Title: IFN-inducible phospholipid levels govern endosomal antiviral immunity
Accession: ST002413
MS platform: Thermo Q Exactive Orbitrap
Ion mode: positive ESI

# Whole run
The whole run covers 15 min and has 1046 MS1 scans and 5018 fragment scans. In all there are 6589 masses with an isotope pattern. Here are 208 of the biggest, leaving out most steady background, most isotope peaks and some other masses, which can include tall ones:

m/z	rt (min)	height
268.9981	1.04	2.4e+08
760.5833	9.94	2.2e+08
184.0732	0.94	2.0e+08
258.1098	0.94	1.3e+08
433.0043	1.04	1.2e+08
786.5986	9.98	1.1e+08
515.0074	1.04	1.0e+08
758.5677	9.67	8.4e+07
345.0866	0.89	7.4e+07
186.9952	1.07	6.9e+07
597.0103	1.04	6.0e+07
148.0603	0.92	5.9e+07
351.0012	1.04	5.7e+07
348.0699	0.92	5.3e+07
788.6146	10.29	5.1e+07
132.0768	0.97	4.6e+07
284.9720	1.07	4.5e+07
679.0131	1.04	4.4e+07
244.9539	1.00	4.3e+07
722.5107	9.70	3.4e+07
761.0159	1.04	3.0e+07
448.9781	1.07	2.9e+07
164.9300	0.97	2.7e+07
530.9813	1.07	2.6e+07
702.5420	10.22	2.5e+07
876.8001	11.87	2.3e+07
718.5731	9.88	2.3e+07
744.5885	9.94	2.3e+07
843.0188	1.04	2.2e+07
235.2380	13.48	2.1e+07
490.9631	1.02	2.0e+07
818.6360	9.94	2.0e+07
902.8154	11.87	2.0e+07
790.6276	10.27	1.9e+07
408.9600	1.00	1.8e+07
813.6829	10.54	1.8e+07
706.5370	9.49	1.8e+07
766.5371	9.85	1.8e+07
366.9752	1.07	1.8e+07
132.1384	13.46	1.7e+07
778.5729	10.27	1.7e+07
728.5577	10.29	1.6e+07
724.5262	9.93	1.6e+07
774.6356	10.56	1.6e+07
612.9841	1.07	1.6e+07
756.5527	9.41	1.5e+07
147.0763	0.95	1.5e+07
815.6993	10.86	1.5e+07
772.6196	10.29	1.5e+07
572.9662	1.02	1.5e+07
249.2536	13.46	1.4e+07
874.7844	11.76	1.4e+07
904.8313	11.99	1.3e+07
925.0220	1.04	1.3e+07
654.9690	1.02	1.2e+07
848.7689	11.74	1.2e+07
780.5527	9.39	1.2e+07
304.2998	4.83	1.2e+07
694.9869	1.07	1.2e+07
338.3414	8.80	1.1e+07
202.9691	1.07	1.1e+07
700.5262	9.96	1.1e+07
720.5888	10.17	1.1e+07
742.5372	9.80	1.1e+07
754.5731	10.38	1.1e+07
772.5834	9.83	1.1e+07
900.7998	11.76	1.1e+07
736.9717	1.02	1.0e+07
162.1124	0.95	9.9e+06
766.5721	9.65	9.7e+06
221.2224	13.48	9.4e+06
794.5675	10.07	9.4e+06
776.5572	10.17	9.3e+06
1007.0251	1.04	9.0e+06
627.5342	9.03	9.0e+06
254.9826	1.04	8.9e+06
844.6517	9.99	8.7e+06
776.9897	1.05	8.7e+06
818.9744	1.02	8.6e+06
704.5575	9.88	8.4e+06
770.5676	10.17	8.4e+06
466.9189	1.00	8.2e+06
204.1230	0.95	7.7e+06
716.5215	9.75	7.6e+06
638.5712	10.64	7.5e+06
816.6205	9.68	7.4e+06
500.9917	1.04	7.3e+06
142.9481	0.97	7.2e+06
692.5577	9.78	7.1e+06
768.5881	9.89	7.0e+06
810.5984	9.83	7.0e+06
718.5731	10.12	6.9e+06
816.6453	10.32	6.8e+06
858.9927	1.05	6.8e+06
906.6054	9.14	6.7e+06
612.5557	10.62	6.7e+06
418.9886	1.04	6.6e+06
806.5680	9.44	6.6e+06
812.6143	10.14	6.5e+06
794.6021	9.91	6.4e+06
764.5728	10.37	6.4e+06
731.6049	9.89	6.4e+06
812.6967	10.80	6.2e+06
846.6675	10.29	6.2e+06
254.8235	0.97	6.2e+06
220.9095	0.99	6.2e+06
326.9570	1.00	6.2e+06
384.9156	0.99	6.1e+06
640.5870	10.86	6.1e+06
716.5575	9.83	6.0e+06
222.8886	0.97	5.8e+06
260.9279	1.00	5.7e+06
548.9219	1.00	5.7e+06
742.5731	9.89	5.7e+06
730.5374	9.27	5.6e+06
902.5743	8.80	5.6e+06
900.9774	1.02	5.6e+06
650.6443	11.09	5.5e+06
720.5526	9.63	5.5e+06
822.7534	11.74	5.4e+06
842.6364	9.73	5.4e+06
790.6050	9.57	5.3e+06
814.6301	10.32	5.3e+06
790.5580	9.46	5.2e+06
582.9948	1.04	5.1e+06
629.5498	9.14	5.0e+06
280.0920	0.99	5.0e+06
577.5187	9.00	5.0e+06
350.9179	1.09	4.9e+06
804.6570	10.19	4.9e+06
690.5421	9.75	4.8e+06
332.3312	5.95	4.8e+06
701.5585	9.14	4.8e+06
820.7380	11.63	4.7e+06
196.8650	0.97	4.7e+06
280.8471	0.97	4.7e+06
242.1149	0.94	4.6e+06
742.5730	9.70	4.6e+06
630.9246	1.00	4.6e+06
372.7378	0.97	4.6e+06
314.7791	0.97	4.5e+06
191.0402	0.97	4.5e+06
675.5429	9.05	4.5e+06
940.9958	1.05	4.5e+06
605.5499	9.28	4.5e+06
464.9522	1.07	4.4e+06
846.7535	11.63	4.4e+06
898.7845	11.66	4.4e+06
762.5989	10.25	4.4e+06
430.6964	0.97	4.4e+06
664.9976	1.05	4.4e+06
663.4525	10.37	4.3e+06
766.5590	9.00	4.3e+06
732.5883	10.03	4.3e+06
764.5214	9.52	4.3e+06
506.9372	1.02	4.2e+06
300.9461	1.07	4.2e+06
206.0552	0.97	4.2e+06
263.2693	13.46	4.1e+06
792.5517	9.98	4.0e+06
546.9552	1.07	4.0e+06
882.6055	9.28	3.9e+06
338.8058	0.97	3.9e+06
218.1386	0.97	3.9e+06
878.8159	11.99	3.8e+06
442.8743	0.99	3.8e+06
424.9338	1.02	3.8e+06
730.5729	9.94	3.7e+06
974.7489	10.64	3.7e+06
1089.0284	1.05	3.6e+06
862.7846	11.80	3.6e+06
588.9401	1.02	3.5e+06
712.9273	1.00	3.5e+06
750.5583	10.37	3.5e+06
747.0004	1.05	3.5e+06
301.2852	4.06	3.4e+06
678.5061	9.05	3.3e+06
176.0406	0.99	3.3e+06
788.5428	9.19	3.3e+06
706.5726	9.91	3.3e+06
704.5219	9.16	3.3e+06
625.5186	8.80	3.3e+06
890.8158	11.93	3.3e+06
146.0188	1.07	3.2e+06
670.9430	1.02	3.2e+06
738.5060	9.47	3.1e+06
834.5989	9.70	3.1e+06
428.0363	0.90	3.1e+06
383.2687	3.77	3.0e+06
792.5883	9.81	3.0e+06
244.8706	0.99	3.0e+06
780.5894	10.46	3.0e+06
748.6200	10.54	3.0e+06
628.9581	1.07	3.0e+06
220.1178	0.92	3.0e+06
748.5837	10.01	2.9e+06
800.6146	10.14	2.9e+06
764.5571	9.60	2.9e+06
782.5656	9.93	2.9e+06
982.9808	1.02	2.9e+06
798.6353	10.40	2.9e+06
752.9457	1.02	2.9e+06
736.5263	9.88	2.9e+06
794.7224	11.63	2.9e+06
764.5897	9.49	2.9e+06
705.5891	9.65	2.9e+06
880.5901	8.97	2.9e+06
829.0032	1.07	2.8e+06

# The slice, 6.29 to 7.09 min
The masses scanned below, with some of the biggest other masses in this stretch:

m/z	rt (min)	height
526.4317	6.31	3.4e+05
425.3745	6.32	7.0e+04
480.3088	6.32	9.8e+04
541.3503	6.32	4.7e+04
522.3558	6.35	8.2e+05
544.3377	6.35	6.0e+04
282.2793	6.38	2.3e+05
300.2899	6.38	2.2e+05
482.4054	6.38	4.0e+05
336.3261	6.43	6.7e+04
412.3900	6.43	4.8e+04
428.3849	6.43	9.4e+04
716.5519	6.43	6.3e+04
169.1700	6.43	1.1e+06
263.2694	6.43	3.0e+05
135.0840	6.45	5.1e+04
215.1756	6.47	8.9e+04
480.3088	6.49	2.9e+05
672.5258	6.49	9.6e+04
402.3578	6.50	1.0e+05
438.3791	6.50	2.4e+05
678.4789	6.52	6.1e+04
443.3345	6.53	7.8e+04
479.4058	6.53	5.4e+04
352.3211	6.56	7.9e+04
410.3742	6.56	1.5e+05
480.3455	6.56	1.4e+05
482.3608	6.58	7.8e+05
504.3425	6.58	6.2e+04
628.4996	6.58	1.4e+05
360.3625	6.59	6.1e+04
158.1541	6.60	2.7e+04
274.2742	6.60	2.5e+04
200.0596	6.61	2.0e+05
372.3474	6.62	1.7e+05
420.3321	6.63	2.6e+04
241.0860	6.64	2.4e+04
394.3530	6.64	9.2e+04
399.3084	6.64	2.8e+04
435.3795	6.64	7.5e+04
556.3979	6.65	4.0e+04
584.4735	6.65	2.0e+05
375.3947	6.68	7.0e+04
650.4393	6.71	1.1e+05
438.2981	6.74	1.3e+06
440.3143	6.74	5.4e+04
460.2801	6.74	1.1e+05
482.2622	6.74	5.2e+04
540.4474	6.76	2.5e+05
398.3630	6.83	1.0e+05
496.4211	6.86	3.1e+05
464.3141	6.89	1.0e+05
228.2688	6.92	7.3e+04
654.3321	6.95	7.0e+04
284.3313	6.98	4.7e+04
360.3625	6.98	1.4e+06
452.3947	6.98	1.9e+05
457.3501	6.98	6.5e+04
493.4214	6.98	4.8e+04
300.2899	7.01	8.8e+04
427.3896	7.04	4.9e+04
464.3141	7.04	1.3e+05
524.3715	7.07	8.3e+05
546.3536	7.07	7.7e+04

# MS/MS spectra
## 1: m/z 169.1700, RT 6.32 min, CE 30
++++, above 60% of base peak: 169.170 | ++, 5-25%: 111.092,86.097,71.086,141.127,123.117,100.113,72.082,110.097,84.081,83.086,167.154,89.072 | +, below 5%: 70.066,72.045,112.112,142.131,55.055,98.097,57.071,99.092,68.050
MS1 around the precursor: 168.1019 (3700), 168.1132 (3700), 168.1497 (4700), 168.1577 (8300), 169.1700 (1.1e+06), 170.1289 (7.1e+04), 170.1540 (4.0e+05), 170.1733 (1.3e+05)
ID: Best ion formula, uncertain: C10H21N2+.
Peak assignments: 55.055 C4H7+ loss of C6H14N2; 57.071 C4H9+ loss of C6H12N2; 68.050 C4H6N+ loss of C6H15N; 70.066 C4H8N+ loss of C6H13N; 71.086 C5H11+ loss of C5H10N2; 72.082 C4H10N+ loss of C6H11N; 83.086 C6H11+ loss of C4H10N2; 84.081 C5H10N+ loss of C5H11N; 86.097 C5H12N+ loss of C5H9N; 98.097 C6H12N+ loss of C4H9N; 99.092 C5H11N2+ loss of C5H10; 100.113 C6H14N+ loss of C4H7N; 110.097 C7H12N+ loss of C3H9N; 111.092 C6H11N2+ loss of C4H10; 112.112 C7H14N+ loss of C3H7N; 123.117 C9H15+ loss of CH6N2; 169.170 C10H21N2+ (precursor)

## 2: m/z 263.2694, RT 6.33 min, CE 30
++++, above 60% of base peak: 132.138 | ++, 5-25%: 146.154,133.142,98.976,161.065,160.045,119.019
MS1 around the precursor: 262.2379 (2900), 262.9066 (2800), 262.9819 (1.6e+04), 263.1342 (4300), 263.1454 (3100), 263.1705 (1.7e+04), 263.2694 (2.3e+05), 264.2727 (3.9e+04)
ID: Ion C14H35N2O2+, likely [2M+H]+ of C7H17NO; structure open. This ion alone may not settle the call.
Peak assignments: 132.138 C7H18NO+ loss of C7H17NO; 146.154 C8H20NO+ loss of C6H15NO

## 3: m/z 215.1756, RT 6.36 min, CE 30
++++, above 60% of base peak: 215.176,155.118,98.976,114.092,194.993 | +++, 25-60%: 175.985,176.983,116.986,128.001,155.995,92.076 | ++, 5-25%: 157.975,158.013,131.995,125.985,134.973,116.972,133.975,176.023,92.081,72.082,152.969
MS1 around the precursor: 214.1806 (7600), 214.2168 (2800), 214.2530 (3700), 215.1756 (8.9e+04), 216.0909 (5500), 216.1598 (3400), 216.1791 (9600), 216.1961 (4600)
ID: Best ion formula, uncertain: C11H23N2O2+. This spectrum alone may not be enough to confirm it. Some main peaks are unassigned, so the spectrum may be mixed.

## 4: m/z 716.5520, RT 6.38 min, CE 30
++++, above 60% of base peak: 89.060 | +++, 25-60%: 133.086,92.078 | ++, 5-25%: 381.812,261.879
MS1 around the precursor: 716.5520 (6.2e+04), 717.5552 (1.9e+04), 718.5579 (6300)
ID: Ion C36H78NO12+, likely [M+NH4]+ of C36H74O12; structure open.
Peak assignments: 89.060 C4H9O2+; 133.086 C6H13O3+

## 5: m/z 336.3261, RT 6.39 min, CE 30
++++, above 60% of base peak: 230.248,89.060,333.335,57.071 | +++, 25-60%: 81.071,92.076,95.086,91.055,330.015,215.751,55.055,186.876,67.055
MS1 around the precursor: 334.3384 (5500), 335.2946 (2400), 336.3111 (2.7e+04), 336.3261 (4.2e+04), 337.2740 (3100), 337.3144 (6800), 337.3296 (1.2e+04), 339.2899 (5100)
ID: Best ion formula, uncertain: C22H42NO+. This spectrum alone may not be enough to confirm it.
Peak assignments: 55.055 C4H7+; 57.071 C4H9+; 67.055 C5H7+; 81.071 C6H9+; 91.055 C7H7+; 95.086 C7H11+; 230.248 C14H32NO+ loss of C8H10

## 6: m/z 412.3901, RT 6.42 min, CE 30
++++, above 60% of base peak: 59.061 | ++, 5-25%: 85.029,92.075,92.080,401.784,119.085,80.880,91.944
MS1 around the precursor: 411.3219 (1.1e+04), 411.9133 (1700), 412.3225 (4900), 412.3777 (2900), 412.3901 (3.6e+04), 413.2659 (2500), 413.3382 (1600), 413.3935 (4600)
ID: Formula candidates: C24H50N3O2+, score 0.62. Top candidate: [M+H]+ of C24H49N3O2. Under C24H50N3O2+: fragments: 119.085 C9H11+, 85.029 C4H5O2+, 59.061 C2H7N2+. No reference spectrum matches.

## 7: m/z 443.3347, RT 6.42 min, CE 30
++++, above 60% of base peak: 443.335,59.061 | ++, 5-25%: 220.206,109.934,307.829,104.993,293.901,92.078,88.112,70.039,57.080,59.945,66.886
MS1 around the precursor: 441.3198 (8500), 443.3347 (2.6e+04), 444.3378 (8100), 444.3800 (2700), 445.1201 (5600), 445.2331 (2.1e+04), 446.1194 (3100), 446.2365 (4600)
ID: Ion formula C23H48NaO6+; adduct and structure open. This ion alone may not settle the call. Some main peaks are unassigned, so the spectrum may be mixed.

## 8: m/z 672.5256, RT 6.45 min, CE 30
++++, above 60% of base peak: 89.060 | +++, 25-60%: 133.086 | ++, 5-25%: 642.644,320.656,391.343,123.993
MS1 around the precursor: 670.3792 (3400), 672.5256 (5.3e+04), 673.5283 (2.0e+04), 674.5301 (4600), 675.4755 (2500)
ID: Ion C34H74NO11+, likely [M+NH4]+ of C34H70O11; structure open.
Ranked candidates for C34H70O11 [M+NH4]+: 0.27 CCCCCCCCCCCCCCOCCOCCOCCOCCOCCOCCOCCOCCOCCOCCO; 0.05 CCCCCCCOCCOCCOCCOCCOCCOCCOCCOCCOCCOCCOCCCCCCC; 0.05 CCCCCCCCOCCOCCOCCOCCOCCOCCOCCOCCOCCOCCOCCCCCC; 0.63 something else
Peak assignments: 89.060 C4H9O2+; 133.086 C6H13O3+; 391.343 C22H47O5+

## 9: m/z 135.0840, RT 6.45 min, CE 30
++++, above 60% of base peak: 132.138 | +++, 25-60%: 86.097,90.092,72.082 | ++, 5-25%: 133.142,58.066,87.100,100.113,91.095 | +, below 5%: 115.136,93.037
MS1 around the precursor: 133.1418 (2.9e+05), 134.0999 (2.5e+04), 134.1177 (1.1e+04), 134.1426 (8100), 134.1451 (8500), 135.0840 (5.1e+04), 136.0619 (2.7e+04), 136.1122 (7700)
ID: Low-mass fragments fit 72.082 C4H10N+, 58.066 C3H8N+. No formula scored well. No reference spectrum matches.

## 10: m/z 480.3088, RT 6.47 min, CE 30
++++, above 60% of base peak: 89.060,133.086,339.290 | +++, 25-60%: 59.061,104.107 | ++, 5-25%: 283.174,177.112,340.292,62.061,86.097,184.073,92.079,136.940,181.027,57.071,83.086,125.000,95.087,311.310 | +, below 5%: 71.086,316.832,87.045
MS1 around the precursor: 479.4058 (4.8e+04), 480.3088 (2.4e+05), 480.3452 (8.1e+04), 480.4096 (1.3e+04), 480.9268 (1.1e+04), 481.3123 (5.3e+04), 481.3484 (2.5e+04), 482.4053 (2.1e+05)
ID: Ion formula C23H47NO7P+; adduct and structure open.
Peak assignments: 57.071 C4H9+; 62.061 C2H8NO+; 71.086 C5H11+; 83.086 C6H11+; 86.097 C5H12N+; 87.045 C4H7O2+; 89.060 C4H9O2+; 95.087 C7H11+; 104.107 C5H14NO+; 125.000 C2H6O4P+; 133.086 C6H13O3+; 181.027 C5H10O5P+; 184.073 C5H15NO4P+; 339.290 C21H39O3+ loss of C2H8NO4P

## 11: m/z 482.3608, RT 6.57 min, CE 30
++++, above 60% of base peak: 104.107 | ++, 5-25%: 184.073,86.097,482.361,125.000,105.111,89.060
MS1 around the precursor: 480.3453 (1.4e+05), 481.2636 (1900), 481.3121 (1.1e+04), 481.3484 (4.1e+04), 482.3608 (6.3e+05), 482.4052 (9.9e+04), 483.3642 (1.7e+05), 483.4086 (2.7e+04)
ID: [M+H]+ of LPC O-16:0, C24H52NO6P; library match, given at the level the spectrum supports.
Peak assignments: 86.097 C5H12N+; 104.107 C5H14NO+; 125.000 C2H6O4P+; 184.073 C5H15NO4P+; 482.361 C24H53NO6P+ (precursor)

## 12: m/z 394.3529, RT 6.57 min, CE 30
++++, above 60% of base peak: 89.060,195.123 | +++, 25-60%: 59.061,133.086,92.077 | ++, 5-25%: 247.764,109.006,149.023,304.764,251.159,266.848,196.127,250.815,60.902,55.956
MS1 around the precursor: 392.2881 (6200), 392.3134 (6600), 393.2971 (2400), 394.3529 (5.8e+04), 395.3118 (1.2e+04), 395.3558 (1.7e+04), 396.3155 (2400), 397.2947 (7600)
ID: Best ion formula, uncertain: C21H48NO5+.

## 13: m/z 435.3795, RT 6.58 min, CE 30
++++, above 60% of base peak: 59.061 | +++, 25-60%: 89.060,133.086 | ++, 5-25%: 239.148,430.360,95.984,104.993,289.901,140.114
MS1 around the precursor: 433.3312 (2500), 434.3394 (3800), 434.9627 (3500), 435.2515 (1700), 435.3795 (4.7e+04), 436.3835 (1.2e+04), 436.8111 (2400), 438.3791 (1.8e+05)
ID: Best ion formula, uncertain: C23H51N2O5+. This ion alone may not settle the call.
Peak assignments: 59.061 C2H7N2+

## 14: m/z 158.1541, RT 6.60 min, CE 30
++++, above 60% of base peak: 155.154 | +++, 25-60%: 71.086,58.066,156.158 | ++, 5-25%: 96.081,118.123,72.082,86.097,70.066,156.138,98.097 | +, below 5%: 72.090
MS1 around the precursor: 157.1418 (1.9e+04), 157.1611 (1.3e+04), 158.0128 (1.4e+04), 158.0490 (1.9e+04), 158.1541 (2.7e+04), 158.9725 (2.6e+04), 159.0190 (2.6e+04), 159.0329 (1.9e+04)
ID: Ion C9H20NO+, likely [M+H]+ of C9H19NO; structure open. The spectrum may be mixed.
Peak assignments: 58.066 C3H8N+ loss of C6H12O; 70.066 C4H8N+ loss of C5H12O; 71.086 C5H11+ loss of C4H9NO; 72.082 C4H10N+ loss of C5H10O; 86.097 C5H12N+ loss of C4H8O; 96.081 C6H10N+; 98.097 C6H12N+ loss of C3H8O; 118.123 C6H16NO+ loss of C3H4

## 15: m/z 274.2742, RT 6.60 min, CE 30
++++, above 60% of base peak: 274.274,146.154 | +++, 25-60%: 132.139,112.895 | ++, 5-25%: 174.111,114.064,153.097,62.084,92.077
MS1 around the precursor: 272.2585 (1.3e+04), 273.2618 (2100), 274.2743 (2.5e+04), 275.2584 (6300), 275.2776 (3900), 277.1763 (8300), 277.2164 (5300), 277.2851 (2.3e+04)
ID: Ion formula C16H36NO2+; adduct and structure open.

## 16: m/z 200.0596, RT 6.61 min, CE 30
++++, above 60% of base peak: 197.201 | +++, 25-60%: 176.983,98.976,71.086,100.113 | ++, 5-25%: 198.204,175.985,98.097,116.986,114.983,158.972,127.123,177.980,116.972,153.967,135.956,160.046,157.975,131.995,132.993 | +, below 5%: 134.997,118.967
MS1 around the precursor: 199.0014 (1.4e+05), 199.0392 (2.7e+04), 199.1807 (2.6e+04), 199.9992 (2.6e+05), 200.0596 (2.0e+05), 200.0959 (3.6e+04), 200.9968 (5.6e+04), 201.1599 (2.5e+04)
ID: Low-mass fragments fit 71.086 C5H11+. No formula scored well. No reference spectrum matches. The spectrum may be mixed.

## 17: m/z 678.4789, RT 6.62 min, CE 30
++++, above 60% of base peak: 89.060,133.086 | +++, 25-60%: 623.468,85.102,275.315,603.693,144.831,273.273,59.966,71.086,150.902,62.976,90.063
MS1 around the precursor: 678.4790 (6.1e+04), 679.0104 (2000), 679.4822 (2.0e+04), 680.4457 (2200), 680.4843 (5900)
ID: Ion C35H68NO11+, likely [M+NH4]+ of C35H64O11; structure open.

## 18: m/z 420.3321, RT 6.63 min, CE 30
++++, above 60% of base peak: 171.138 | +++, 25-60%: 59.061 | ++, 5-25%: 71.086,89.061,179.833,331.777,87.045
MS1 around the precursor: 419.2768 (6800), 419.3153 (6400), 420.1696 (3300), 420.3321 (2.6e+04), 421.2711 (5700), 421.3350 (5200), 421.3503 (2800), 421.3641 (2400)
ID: Tentatively Triethylene glycol bis(2-ethylhexanoate), CCCCC(CC)C(=O)OCCOCCOCCOC(=O)C(CC)CCCC or a related isomer (C22H42O6, [M+NH4]+).
Ranked candidates for C22H42O6 [M+NH4]+: 0.20 Triethylene glycol bis(2-ethylhexanoate), CCCCC(CC)C(=O)OCCOCCOCCOC(=O)C(CC)CCCC; 0.80 something else
Peak assignments: 71.086 C5H11+; 87.045 C4H7O2+; 171.138 C10H19O2+

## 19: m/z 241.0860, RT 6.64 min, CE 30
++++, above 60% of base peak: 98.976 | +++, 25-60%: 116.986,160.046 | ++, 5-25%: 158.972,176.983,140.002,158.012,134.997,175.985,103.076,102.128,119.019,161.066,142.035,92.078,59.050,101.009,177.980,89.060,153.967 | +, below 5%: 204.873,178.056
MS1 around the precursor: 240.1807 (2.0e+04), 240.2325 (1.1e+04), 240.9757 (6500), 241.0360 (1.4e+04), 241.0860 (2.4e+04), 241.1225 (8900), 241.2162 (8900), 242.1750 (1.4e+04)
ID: Low-mass fragments fit 103.076 C5H11O2+, 102.128 C6H16N+, 89.060 C4H9O2+, 59.050 C3H7O+. No formula scored well. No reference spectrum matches. The spectrum may be mixed.

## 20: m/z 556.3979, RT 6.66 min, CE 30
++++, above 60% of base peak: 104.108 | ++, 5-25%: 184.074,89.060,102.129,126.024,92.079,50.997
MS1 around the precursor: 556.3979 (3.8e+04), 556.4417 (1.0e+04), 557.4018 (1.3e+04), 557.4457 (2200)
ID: Low-mass fragments fit 104.108 C5H14NO+, 102.129 C6H16N+, 89.060 C4H9O2+. Often a marker: 104.108 (choline); isomers are possible. Formula candidates: C34H54NO5+, score 0.20. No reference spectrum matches.

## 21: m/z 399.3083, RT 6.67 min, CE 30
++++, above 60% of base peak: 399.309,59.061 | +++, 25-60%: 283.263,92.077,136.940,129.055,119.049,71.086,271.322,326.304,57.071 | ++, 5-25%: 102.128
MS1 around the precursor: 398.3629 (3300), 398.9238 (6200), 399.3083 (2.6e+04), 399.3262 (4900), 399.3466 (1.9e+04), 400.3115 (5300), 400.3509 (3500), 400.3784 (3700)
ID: Best ion formula, uncertain: C21H44NaO5+. This ion alone may not settle the call. The spectrum may be mixed.

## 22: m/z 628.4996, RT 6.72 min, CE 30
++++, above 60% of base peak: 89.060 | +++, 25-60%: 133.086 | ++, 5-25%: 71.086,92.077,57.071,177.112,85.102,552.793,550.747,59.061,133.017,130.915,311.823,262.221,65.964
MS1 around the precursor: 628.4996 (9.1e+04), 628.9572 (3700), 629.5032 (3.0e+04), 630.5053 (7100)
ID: Ion C32H70NO10+, likely [M+NH4]+ of C32H66O10; structure open.
Ranked candidates for C32H66O10 [M+NH4]+: 0.50 CCCCCCCCCCCCCCOCCOCCOCCOCCOCCOCCOCCOCCOCCO; 0.50 something else
Peak assignments: 57.071 C4H9+; 71.086 C5H11+; 85.102 C6H13+; 89.060 C4H9O2+; 133.086 C6H13O3+; 177.112 C8H17O4+

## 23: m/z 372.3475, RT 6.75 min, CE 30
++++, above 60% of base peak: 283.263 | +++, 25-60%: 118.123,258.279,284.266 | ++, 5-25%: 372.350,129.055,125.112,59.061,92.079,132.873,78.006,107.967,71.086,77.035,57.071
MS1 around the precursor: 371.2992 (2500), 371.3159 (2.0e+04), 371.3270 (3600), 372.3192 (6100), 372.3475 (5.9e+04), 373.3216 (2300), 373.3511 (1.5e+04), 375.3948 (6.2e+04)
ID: Best ion formula, uncertain: C22H46NO3+. This spectrum alone may not be enough to confirm it.

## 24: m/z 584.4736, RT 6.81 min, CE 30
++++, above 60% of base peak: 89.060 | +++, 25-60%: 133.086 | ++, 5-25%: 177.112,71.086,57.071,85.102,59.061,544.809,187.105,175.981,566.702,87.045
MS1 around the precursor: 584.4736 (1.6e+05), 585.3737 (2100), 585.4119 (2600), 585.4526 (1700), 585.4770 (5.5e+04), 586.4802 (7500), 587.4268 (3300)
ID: Tentatively CCCCCCCCCCCCCCOCCOCCOCCOCCOCCOCCOCCOCCO or a related isomer (C30H62O9, [M+NH4]+). Likely class: Organooxygen compounds.
Peak assignments: 57.071 C4H9+; 71.086 C5H11+; 85.102 C6H13+; 87.045 C4H7O2+; 89.060 C4H9O2+; 133.086 C6H13O3+; 177.112 C8H17O4+

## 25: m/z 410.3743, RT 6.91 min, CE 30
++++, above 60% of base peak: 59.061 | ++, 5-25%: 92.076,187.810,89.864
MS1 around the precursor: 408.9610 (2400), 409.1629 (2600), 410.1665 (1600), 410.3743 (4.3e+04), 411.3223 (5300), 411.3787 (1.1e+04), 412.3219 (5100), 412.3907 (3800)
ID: Best ion formula, uncertain: C22H50NO5+. The selected precursor is its M+2 isotope peak.

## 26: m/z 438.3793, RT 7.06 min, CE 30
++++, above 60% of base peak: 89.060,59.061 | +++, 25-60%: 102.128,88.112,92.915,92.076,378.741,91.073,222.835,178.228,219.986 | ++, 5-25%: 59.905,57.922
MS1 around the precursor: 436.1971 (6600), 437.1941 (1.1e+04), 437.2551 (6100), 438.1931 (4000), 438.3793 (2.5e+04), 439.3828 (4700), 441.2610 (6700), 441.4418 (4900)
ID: Low-mass fragments fit 102.128 C6H16N+, 89.060 C4H9O2+, 88.112 C5H14N+, 59.061 C2H7N2+. Often a marker: 89.060 (polyethylene glycol unit); isomers are possible. No formula scored well. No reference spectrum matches.

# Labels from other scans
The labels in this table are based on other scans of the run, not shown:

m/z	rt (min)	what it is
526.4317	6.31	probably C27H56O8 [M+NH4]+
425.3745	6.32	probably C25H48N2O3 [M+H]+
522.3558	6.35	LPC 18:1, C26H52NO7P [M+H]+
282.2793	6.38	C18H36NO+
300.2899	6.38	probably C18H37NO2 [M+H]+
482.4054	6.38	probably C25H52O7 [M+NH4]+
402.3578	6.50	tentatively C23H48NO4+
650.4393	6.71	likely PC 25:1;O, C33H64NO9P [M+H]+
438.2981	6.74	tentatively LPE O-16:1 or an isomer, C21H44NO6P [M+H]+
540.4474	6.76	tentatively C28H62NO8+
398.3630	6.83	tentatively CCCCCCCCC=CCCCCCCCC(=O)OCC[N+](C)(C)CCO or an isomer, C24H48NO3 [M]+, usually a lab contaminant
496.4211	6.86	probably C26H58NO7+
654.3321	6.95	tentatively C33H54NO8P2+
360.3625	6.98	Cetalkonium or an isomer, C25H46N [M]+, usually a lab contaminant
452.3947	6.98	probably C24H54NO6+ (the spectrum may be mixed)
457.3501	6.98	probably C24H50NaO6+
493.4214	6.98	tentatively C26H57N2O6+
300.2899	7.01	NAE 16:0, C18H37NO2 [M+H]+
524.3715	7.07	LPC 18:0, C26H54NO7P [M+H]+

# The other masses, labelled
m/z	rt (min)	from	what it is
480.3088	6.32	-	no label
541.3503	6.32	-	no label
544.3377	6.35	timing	probably [M+Na]+ of the molecule that gives 522.3558 (LPC 18:1)
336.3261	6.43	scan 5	tentatively C22H42NO+
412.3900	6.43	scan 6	no label
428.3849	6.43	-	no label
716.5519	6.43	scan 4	probably C36H74O12 [M+NH4]+
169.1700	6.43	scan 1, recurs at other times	tentatively C10H21N2+ (perhaps background, or a peak's tail)
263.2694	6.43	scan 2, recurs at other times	probably C7H17NO [2M+H]+ (perhaps background, or a peak's tail)
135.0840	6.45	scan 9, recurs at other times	no label (perhaps background, or a peak's tail)
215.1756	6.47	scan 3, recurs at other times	tentatively C11H23N2O2+ (the spectrum may be mixed) (perhaps background, or a peak's tail)
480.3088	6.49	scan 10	C23H47NO7P+
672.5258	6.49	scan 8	probably C34H70O11 [M+NH4]+
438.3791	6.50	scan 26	no label
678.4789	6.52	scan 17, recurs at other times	probably C35H64O11 [M+NH4]+ (perhaps background, or a peak's tail)
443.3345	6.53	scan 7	probably C23H48NaO6+ (the spectrum may be mixed)
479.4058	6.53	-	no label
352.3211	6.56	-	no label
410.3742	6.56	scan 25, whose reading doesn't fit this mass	no label
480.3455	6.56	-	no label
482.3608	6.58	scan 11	putatively LPC O-16:0, C24H52NO6P [M+H]+
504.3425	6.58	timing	probably [M+Na]+ of the molecule that gives 482.3608 (putatively LPC O-16:0)
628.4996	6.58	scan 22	probably C32H66O10 [M+NH4]+
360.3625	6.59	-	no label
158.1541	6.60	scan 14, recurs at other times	probably C9H19NO [M+H]+ (the spectrum may be mixed) (perhaps background, or a peak's tail)
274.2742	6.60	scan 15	probably C16H36NO2+
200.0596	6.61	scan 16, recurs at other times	no label (perhaps background, or a peak's tail)
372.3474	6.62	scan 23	tentatively C22H46NO3+
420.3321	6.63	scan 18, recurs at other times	tentatively Triethylene glycol bis(2-ethylhexanoate) or an isomer, C22H42O6 [M+NH4]+, usually a lab contaminant (perhaps background, or a peak's tail)
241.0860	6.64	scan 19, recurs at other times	no label (perhaps background, or a peak's tail)
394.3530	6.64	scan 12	tentatively C21H48NO5+
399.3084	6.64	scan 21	tentatively C21H44NaO5+ (the spectrum may be mixed)
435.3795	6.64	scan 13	tentatively C23H51N2O5+
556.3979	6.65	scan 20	no label
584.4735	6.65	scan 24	tentatively CCCCCCCCCCCCCCOCCOCCOCCOCCOCCOCCOCCOCCO or an isomer, C30H62O9 [M+NH4]+, usually a lab contaminant
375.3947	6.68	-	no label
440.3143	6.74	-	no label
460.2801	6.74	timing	probably [M+Na]+ of the molecule that gives 438.2981 (tentatively LPE O-16:1 or an isomer)
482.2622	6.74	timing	probably [M+2Na-H]+ of the molecule that gives 438.2981 (tentatively LPE O-16:1 or an isomer)
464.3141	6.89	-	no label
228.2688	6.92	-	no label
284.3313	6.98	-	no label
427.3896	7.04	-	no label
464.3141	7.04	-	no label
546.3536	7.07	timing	probably [M+Na]+ of the molecule that gives 524.3715 (LPC 18:0)

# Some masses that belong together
- At 6.35 min, 2 masses probably come from one molecule, LPC 18:1 (C26H52NO7P): 522.3558 [M+H]+ and 544.3377 [M+Na]+.
- At 6.58 min, 2 masses probably come from one molecule, putatively LPC O-16:0 (C24H52NO6P): 482.3608 [M+H]+ and 504.3425 [M+Na]+.
- At 6.74 min, 3 masses probably come from one molecule, tentatively LPE O-16:1 or an isomer (C21H44NO6P): 438.2981 [M+H]+, 460.2801 [M+Na]+ and 482.2622 [M+2Na-H]+.
- At 7.07 min, 2 masses probably come from one molecule, LPC 18:0 (C26H54NO7P): 524.3715 [M+H]+ and 546.3536 [M+Na]+.